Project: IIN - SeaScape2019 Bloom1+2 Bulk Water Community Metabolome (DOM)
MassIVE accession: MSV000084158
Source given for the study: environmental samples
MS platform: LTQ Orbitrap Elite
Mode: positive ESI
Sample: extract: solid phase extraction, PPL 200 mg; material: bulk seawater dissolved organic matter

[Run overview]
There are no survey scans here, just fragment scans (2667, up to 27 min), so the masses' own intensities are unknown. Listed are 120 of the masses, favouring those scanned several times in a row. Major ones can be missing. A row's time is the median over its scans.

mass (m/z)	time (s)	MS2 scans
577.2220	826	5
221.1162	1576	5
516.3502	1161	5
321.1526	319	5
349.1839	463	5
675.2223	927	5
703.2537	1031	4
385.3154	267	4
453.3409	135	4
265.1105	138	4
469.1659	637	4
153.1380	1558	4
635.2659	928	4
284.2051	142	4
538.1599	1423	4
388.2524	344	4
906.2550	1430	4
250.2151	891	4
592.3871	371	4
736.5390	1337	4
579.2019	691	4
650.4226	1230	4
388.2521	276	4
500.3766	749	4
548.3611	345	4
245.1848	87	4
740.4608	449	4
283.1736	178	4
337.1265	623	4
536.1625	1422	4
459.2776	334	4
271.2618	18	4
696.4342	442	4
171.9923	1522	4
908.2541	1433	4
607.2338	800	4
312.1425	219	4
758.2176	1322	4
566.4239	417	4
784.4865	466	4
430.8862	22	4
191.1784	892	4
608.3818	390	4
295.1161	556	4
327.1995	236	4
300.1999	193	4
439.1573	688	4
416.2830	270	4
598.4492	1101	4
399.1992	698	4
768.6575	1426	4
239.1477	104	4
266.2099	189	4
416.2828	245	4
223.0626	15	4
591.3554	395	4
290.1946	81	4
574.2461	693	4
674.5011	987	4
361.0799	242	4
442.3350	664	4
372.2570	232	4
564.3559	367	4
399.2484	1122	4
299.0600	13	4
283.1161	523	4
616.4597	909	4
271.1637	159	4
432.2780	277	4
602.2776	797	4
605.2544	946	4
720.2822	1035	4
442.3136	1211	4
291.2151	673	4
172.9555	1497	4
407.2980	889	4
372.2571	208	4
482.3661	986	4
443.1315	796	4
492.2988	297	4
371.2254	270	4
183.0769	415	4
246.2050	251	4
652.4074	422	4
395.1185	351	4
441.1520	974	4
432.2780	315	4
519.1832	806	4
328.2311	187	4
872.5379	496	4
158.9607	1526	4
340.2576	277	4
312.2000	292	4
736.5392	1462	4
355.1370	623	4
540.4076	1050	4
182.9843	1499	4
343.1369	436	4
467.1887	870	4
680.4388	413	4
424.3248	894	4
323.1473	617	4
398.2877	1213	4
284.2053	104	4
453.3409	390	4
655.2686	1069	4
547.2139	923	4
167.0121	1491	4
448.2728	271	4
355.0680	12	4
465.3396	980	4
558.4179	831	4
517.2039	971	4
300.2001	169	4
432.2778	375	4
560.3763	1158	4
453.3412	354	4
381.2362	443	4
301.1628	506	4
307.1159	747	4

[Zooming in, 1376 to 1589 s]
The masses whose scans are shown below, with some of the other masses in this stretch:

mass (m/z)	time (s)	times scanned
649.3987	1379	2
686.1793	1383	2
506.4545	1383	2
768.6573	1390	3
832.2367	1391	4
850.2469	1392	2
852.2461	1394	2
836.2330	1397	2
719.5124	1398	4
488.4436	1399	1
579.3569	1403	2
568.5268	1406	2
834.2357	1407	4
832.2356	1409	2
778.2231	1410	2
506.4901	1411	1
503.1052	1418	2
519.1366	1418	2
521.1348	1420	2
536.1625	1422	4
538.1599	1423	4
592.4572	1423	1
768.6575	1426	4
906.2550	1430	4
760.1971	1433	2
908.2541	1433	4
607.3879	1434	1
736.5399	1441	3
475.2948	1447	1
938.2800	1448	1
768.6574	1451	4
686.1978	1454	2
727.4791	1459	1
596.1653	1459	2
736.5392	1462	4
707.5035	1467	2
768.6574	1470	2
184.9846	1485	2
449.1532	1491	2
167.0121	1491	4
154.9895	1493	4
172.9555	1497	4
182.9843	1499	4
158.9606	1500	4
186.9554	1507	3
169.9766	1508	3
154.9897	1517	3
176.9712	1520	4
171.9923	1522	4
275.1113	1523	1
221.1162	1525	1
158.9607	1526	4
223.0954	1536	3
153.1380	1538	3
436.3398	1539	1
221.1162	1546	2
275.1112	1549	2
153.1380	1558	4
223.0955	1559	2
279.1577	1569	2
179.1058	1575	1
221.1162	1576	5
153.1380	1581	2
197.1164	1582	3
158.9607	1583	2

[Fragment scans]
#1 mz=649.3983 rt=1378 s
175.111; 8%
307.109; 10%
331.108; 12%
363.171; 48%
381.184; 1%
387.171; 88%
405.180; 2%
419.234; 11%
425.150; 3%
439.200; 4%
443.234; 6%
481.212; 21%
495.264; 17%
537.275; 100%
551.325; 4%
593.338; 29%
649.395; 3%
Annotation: Precursor loses C4H8 to 593.338. Tentative formulas, best first: C40H58O5P+, score 0.61. The first would be C40H57O5P as [M+H]+. Assuming C40H58O5P+: peaks explained: 593.338 C36H50O5P+, 537.275 C32H42O5P+, 495.264 C30H40O4P+, 481.212 C28H34O5P+, 443.234 C26H36O4P+, 419.234 C24H36O4P+, 387.171 C22H28O4P+, 363.171 C20H28O4P+, 331.108 C18H20O4P+, 307.109 C16H20O4P+, 175.111 C12H15O+.

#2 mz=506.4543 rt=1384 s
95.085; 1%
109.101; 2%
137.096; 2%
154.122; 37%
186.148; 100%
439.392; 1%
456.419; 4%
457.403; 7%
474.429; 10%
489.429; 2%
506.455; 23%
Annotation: Composition C32H60NO3+; not identified further.
Assigned peaks: 154.122: C9H16NO+ | 186.148: C10H20NO2+ | 457.403: C31H53O2+ | 474.429: C31H56NO2+ (CH4O lost) | 506.455: C32H60NO3+ (precursor)

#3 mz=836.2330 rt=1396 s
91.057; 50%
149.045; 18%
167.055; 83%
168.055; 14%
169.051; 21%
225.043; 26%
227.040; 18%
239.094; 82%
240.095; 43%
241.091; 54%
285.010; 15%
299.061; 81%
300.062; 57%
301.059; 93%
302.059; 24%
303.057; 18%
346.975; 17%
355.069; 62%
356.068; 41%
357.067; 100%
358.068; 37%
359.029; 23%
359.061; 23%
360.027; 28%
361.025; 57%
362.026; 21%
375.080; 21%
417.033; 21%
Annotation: Low-mass fragments fit 169.051 C9H5N4+, 168.055 C10H6N3+.

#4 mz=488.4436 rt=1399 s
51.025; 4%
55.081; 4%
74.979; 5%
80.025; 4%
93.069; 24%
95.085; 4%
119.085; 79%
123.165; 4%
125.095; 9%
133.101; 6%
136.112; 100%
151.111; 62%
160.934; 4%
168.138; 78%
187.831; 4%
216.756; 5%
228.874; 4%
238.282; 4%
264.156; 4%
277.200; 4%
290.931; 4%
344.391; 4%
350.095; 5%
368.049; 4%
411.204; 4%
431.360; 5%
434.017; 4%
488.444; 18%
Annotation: Ion formula probably C32H58NO2+.
Assigned peaks: 93.069: C7H9+ | 95.085: C7H11+ | 119.085: C9H11+ | 125.095: C8H13O+ | 133.101: C10H13+ | 136.112: C9H14N+ | 151.111: C10H15O+ | 168.138: C10H18NO+ | 488.444: C32H58NO2+ (precursor)

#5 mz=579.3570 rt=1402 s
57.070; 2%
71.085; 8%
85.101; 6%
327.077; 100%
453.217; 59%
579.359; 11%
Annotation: C36H52O4P+; most likely C36H51O4P as [M+H]+. No structure assigned. Class: Organic phosphoric acids and derivatives.
Assigned peaks: 71.085: C5H11+ | 85.101: C6H13+ | 327.077: C18H16O4P+ | 453.217: C27H34O4P+ | 579.359: C36H52O4P+ (precursor)
Structure candidates for C36H51O4P [M+H]+, most likely first: bis(4-nonylphenyl) phenyl phosphate, CCCCCCCCCc1ccc(OP(=O)(Oc2ccccc2)Oc2ccc(CCCCCCCCC)cc2)cc1, p=5% | bis(2-nonylphenyl) phenyl phosphate, CCCCCCCCCc1ccccc1OP(=O)(Oc1ccccc1)Oc1ccccc1CCCCCCCCC, p=5% | something else, p=90%

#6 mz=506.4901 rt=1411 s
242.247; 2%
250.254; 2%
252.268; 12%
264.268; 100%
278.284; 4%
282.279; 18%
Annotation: Cer 18:1;O2/15:0, C33H65NO3, [M+H-H2O]+; ceramide by its class-specific fragments. Double-bond positions are not determined.
Assigned peaks: 252.268: C17H34N+ | 264.268: C18H34N+ | 278.284: C19H36N+ | 282.279: C18H36NO+

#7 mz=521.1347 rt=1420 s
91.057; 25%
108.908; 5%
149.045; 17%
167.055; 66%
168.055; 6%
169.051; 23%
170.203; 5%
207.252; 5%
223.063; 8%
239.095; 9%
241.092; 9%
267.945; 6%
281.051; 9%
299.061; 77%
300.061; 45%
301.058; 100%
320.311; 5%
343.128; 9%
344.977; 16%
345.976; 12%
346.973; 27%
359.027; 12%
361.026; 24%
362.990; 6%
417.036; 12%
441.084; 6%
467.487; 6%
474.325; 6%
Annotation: Low-mass fragments fit 168.055 C10H6N3+, 149.045 C6H5N4O+.

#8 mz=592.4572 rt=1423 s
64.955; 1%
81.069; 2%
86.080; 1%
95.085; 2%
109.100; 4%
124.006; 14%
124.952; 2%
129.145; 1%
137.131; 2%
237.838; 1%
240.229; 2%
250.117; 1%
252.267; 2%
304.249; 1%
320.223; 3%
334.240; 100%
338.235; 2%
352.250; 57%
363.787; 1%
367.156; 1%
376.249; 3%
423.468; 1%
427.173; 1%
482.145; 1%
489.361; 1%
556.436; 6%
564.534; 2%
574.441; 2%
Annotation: C32H66NO6S+; most likely C32H65NO6S as [M+H]+. No structure assigned.
Assigned peaks: 124.006: C2H6NO3S+ | 334.240: C17H36NO3S+ | 352.250: C17H38NO4S+ | 556.436: C32H62NO4S+ (2 H2O lost)
Structure candidates for C32H65NO6S [M+H]+, most likely first: CC(C)CCCCCCCCCCCC(O)C(CS(=O)(=O)O)NC(=O)C(O)CCCCCCCCCCC(C)C, p=23% | CCCCCCCCCCCCCCC(O)C(CS(=O)(=O)O)NC(=O)C(O)CCCCCCCCCCCCC, p=3% | something else, p=74%

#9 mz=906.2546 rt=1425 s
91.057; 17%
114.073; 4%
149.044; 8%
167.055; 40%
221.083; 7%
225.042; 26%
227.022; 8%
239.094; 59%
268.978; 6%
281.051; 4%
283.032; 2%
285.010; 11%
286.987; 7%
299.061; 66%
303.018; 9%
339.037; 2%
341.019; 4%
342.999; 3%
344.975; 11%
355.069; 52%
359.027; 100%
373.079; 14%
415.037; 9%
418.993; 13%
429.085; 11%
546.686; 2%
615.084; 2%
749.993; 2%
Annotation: Likely siloxane background ion.

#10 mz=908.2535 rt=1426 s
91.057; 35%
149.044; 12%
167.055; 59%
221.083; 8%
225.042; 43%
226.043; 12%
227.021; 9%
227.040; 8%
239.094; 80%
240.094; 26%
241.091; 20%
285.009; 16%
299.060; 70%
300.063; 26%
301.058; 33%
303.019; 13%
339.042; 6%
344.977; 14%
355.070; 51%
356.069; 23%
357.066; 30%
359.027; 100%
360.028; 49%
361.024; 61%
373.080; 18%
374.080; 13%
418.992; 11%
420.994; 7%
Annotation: Likely siloxane background ion.

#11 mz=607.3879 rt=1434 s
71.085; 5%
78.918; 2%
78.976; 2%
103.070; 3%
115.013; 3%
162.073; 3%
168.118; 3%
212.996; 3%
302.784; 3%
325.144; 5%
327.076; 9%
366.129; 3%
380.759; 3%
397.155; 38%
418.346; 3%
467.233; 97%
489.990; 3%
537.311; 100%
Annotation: C38H56O4P+; most likely C38H55O4P as [M+H]+. No structure assigned.
Assigned peaks: 71.085: C5H11+ | 397.155: C23H26O4P+ | 467.233: C28H36O4P+ | 537.311: C33H46O4P+ (C5H10 lost)
Structure candidates for C38H55O4P [M+H]+, most likely first: CCC(C)(C)c1ccc(OP(=O)(Oc2ccccc2)Oc2ccc(C(C)(C)CC)cc2C(C)(C)CC)c(C(C)(C)CC)c1 (in silico), p=10% | CCC(C)(C)c1ccc(OP(=O)(Oc2ccc(C(C)(C)CC)cc2)Oc2ccc(C(C)(C)CC)cc2C(C)(C)CC)cc1 (in silico), p=6% | something else, p=84%

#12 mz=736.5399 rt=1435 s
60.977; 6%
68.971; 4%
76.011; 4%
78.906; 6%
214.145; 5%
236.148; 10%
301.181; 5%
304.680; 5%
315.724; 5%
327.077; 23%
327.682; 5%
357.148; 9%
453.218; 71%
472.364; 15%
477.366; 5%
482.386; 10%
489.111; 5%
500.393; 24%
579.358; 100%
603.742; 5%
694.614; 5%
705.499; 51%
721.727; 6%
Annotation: Ion formula probably C46H75NO4P+. This ion alone may not settle the call.
Assigned peaks: 327.077: C18H16O4P+ | 453.218: C27H34O4P+ | 579.358: C36H52O4P+ | 705.499: C45H70O4P+ (CH5N lost)

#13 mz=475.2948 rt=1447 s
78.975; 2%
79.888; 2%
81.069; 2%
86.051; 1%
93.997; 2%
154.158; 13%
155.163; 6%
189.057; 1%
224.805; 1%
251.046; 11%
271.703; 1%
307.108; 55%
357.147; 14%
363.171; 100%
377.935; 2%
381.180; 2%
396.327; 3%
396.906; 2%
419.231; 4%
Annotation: C28H44O4P+; most likely C28H43O4P as [M+H]+. No structure assigned.
Assigned peaks: 251.046: C12H12O4P+ | 307.108: C16H20O4P+ | 363.171: C20H28O4P+
Structure candidates for C28H43O4P [M+H]+, most likely first: bis(2,4-ditert-butylphenyl) hydrogen phosphate, CC(C)(C)c1ccc(OP(=O)(O)Oc2ccc(C(C)(C)C)cc2C(C)(C)C)c(C(C)(C)C)c1, p=34% | something else, p=66%

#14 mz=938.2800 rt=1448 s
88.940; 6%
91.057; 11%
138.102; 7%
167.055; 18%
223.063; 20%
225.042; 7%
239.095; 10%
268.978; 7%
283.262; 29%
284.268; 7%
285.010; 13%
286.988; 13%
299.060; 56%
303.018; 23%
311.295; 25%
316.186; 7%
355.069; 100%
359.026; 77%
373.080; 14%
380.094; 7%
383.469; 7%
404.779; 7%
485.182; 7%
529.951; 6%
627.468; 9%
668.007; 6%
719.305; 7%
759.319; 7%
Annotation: Likely siloxane background ion.

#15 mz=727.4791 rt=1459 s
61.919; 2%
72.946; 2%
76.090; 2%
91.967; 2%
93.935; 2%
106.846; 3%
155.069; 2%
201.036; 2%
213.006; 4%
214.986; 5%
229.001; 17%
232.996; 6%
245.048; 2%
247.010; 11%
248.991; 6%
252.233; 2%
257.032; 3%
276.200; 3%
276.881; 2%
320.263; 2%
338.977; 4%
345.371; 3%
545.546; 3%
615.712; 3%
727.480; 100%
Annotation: Ion formula probably C45H69NaO4P+. This ion alone may not settle the call.

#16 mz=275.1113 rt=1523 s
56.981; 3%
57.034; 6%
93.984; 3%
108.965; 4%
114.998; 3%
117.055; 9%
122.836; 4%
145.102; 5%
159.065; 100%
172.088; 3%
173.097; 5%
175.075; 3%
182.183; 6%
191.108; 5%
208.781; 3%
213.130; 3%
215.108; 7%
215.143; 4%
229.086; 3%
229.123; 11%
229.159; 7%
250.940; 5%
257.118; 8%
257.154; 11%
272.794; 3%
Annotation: Ion formula probably C12H19O7+.
Assigned peaks: 57.034: C3H5O+ | 117.055: C5H9O3+ | 159.065: C7H11O4+
Structure candidates for C12H18O7 [M+H]+, most likely first: 2,3-diacetyloxypropyl 4-oxopentanoate, CC(=O)CCC(=O)OCC(COC(C)=O)OC(C)=O, p=9% | CC(=O)CCC(=O)OC(COC(C)=O)COC(C)=O (in silico), p=8% | something else, p=83%

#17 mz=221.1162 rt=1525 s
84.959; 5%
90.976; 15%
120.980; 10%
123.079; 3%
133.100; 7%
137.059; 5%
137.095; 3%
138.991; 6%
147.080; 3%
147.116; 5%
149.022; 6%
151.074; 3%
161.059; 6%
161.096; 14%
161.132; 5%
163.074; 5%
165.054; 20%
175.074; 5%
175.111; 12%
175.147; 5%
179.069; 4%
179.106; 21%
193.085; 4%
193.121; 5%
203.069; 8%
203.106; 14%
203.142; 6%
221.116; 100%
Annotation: Composition C13H17O3+; not identified further.
Assigned peaks: 123.079: C8H11O+ (C5H6O2 lost) | 133.100: C10H13+ (C3H4O3 lost) | 137.059: C8H9O2+ (C5H8O lost) | 137.095: C9H13O+ (C4H4O2 lost) | 147.080: C10H11O+ (C3H6O2 lost) | 147.116: C11H15+ (C2H2O3 lost) | 149.022: C8H5O3+ (C5H12 lost) | 151.074: C9H11O2+ (C4H6O lost) | 161.059: C10H9O2+ (C3H8O lost) | 161.096: C11H13O+ (C2H4O2 lost) | 163.074: C10H11O2+ (C3H6O lost) | 165.054: C9H9O3+ (C4H8 lost) | 175.074: C11H11O2+ (C2H6O lost) | 175.111: C12H15O+ (CH2O2 lost) | 179.069: C10H11O3+ (C3H6 lost) | 179.106: C11H15O2+ (C2H2O lost) | 193.085: C11H13O3+ (C2H4 lost) | 193.121: C12H17O2+ (CO lost) | 203.106: C13H15O2+ (H2O lost) | 221.116: C13H17O3+ (precursor)

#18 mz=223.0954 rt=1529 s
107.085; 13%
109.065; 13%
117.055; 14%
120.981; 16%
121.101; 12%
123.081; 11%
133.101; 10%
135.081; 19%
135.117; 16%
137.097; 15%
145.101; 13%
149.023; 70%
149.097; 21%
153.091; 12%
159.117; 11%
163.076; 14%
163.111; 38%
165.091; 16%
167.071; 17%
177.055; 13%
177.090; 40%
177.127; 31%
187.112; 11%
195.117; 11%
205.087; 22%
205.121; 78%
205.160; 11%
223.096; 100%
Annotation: C12H15O4+; most likely C12H14O4 as [M+H]+. No structure assigned.
Assigned peaks: 107.085: C8H11+ | 109.065: C7H9O+ | 117.055: C5H9O3+ | 121.101: C9H13+ | 123.081: C8H11O+ | 133.101: C10H13+ (C2H2O4 lost) | 135.081: C9H11O+ (C3H4O3 lost) | 135.117: C10H15+ (C2O4 lost) | 145.101: C11H13+ (CH2O4 lost) | 149.023: C8H5O3+ (C4H10O lost) | 149.097: C10H13O+ (C2H2O3 lost) | 153.091: C9H13O2+ (C3H2O2 lost) | 165.091: C10H13O2+ (C2H2O2 lost) | 167.071: C9H11O3+ (C3H4O lost) | 177.055: C10H9O3+ (C2H6O lost) | 177.090: C11H13O2+ (CH2O2 lost) | 223.096: C12H15O4+ (precursor)
Structure candidates for C12H14O4 [M+H]+, most likely first: Diethyl phthalate, CCOC(=O)c1ccccc1C(=O)OCC, p=18% | Monobutyl phthalate, CCCCOC(=O)c1ccccc1C(=O)O, p=6% | something else, p=76%

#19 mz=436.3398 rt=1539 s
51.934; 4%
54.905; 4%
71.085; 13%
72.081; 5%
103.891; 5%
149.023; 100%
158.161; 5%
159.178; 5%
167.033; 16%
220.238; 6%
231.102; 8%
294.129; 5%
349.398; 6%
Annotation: C26H46NO4+; most likely C26H42O4 as [M+NH4]+. No structure assigned. Class: Benzene and substituted derivatives.
Assigned peaks: 71.085: C5H11+ | 149.023: C8H5O3+ | 167.033: C8H7O4+
Structure candidates for C26H42O4 [M+NH4]+, most likely first: Dinonyl phthalate, CCCCCCCCCOC(=O)c1ccccc1C(=O)OCCCCCCCCC, p=11% | Octyl decyl phthalate, CCCCCCCCCCOC(=O)c1ccccc1C(=O)OCCCCCCCC, p=5% | 1-O-heptyl 2-O-undecyl benzene-1,2-dicarboxylate, CCCCCCCCCCCOC(=O)c1ccccc1C(=O)OCCCCCCC, p=4% | bis(2-ethylheptyl) benzene-1,2-dicarboxylate, CCCCCC(CC)COC(=O)c1ccccc1C(=O)OCC(CC)CCCCC, p=3% | something else, p=77%

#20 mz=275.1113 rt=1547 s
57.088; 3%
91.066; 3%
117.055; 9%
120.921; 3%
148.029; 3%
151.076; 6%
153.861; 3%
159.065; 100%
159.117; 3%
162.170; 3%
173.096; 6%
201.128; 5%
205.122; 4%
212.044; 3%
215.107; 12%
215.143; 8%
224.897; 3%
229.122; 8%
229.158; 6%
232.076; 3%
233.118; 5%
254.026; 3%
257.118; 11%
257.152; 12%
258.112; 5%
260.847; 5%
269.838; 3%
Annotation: Composition C12H19O7+; not identified further. May be an in-source fragment.
Assigned peaks: 117.055: C5H9O3+ | 159.065: C7H11O4+

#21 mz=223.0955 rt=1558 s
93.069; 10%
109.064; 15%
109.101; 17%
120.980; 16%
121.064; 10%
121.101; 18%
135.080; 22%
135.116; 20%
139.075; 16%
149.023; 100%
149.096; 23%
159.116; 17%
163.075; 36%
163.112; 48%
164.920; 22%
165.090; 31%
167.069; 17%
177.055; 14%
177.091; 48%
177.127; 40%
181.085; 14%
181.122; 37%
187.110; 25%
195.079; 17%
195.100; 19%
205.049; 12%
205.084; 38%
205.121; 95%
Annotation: C12H15O4+; most likely C12H14O4 as [M+H]+. No structure assigned.
Assigned peaks: 93.069: C7H9+ | 109.064: C7H9O+ | 109.101: C8H13+ | 121.064: C8H9O+ | 121.101: C9H13+ | 135.080: C9H11O+ (C3H4O3 lost) | 135.116: C10H15+ (C2O4 lost) | 139.075: C8H11O2+ (C4H4O2 lost) | 149.023: C8H5O3+ (C4H10O lost) | 149.096: C10H13O+ (C2H2O3 lost) | 163.075: C10H11O2+ (C2H4O2 lost) | 165.090: C10H13O2+ (C2H2O2 lost) | 167.069: C9H11O3+ (C3H4O lost) | 177.091: C11H13O2+ (CH2O2 lost) | 181.085: C10H13O3+ (C2H2O lost) | 195.100: C11H15O3+ (CO lost)
Structure candidates for C12H14O4 [M+H]+, most likely first: Diethyl phthalate, CCOC(=O)c1ccccc1C(=O)OCC, p=18% | Monobutyl phthalate, CCCCOC(=O)c1ccccc1C(=O)O, p=6% | something else, p=76%

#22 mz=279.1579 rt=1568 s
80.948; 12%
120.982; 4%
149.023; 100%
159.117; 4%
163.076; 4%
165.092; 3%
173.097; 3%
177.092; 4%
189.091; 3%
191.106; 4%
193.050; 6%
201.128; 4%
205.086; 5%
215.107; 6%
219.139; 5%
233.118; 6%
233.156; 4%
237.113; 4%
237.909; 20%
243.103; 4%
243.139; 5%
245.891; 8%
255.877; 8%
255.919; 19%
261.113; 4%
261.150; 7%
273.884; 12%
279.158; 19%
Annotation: C16H23O4+; most likely C16H22O4 as [M+H]+. No structure assigned.
Assigned peaks: 149.023: C8H5O3+ | 193.050: C10H9O4+ (C6H14 lost) | 279.158: C16H23O4+ (precursor)

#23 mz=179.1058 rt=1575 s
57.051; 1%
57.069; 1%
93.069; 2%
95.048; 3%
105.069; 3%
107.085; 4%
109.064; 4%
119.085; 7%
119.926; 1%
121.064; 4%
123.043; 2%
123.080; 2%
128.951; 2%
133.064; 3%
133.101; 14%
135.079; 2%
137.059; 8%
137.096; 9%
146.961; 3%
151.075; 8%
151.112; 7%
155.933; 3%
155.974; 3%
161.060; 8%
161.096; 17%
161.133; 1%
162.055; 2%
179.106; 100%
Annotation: Composition C11H15O2+; not identified further.
Assigned peaks: 57.069: C4H9+ | 93.069: C7H9+ (C4H6O2 lost) | 95.048: C6H7O+ (C5H8O lost) | 105.069: C8H9+ (C3H6O2 lost) | 107.085: C8H11+ (C3H4O2 lost) | 109.064: C7H9O+ (C4H6O lost) | 119.085: C9H11+ (C2H4O2 lost) | 121.064: C8H9O+ (C3H6O lost) | 123.043: C7H7O2+ (C4H8 lost) | 123.080: C8H11O+ (C3H4O lost) | 133.064: C9H9O+ (C2H6O lost) | 133.101: C10H13+ (CH2O2 lost) | 135.079: C9H11O+ (C2H4O lost) | 137.059: C8H9O2+ (C3H6 lost) | 137.096: C9H13O+ (C2H2O lost) | 151.075: C9H11O2+ (C2H4 lost) | 151.112: C10H15O+ (CO lost) | 161.096: C11H13O+ (H2O lost) | 179.106: C11H15O2+ (precursor)

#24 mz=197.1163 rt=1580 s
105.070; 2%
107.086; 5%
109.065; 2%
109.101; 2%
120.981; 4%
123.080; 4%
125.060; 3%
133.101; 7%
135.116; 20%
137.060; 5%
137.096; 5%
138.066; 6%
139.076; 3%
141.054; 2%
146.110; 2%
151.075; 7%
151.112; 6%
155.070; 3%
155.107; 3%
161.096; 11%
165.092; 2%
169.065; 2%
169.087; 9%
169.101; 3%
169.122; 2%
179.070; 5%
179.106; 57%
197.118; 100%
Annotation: [M+H]+ of C11H16O3, probably Loliolide, CC1(C)CC(O)CC2(C)OC(=O)C=C12.
Assigned peaks: 107.086: C8H11+ (C3H6O3 lost) | 123.080: C8H11O+ (C3H6O2 lost) | 125.060: C7H9O2+ (C4H8O lost) | 133.101: C10H13+ (CH2O2 + H2O lost) | 135.116: C10H15+ (CH2O3 lost) | 137.060: C8H9O2+ (C3H8O lost) | 137.096: C9H13O+ (C2H4O2 lost) | 139.076: C8H11O2+ (C3H6O lost) | 151.075: C9H11O2+ (C2H6O lost) | 151.112: C10H15O+ (CH2O2 lost) | 155.070: C8H11O3+ (C3H6 lost) | 155.107: C9H15O2+ (C2H2O lost) | 161.096: C11H13O+ (2 H2O lost) | 169.122: C10H17O2+ (CO lost) | 179.106: C11H15O2+ (H2O lost) | 197.118: C11H17O3+ (precursor)
Structure candidates for C11H16O3 [M+H]+, most likely first: Loliolide, CC1(C)CC(O)CC2(C)OC(=O)C=C12, p=72% | something else, p=28%

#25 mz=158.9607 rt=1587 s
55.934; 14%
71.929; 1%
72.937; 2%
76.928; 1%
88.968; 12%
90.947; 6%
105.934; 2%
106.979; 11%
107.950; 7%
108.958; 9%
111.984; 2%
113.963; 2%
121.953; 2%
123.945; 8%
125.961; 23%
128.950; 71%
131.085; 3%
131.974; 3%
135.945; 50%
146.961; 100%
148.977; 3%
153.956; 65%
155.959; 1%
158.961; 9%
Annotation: Likely inorganic or metal-containing ion.

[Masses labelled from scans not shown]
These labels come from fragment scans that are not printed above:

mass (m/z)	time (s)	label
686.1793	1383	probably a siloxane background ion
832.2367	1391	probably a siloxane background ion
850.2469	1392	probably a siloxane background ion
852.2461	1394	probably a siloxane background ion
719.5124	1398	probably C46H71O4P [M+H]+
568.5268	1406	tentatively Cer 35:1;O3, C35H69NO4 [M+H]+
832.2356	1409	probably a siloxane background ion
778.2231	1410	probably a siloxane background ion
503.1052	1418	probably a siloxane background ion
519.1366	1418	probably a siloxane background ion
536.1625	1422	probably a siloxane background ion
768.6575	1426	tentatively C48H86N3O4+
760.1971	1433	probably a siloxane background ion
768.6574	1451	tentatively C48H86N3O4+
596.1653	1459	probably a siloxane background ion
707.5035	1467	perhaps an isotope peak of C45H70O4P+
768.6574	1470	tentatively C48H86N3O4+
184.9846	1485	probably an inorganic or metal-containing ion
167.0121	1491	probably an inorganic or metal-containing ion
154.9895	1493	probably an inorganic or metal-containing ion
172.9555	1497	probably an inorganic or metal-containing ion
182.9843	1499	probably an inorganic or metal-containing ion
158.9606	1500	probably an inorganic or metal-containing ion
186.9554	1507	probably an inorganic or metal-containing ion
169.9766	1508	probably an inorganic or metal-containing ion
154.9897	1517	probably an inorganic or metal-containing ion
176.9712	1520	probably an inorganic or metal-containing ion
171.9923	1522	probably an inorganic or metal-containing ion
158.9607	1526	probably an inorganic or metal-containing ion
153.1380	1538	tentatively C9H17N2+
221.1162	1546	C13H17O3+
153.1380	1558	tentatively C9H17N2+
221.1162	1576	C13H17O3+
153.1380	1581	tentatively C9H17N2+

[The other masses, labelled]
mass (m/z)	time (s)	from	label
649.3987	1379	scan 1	no label
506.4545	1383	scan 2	C32H60NO3+
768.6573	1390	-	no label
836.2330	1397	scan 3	no label
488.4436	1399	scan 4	tentatively C32H58NO2+
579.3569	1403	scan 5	probably C36H51O4P [M+H]+
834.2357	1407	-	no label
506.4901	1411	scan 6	Cer 18:1;O2/15:0, C33H65NO3 [M+H-H2O]+
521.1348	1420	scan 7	no label
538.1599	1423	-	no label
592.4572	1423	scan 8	probably C32H65NO6S [M+H]+
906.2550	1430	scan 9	probably a siloxane background ion
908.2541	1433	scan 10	probably a siloxane background ion
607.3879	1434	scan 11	probably C38H55O4P [M+H]+
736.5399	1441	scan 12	tentatively C46H75NO4P+
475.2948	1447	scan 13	probably C28H43O4P [M+H]+
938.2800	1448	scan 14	probably a siloxane background ion
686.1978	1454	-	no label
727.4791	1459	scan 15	tentatively C45H69NaO4P+
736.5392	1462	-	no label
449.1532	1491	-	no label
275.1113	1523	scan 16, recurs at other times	tentatively C12H19O7+ (perhaps background, or a peak's tail)
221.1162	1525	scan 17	C13H17O3+
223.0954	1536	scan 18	probably C12H14O4 [M+H]+
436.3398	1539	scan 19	probably C26H42O4 [M+NH4]+
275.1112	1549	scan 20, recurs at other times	probably C12H19O7+ (perhaps background, or a peak's tail)
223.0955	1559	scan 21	probably C12H14O4 [M+H]+
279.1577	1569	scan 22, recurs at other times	probably C16H22O4 [M+H]+ (perhaps background, or a peak's tail)
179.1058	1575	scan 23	C11H15O2+
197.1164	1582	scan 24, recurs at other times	likely Loliolide, C11H16O3 [M+H]+ (perhaps background, or a peak's tail)
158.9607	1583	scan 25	probably an inorganic or metal-containing ion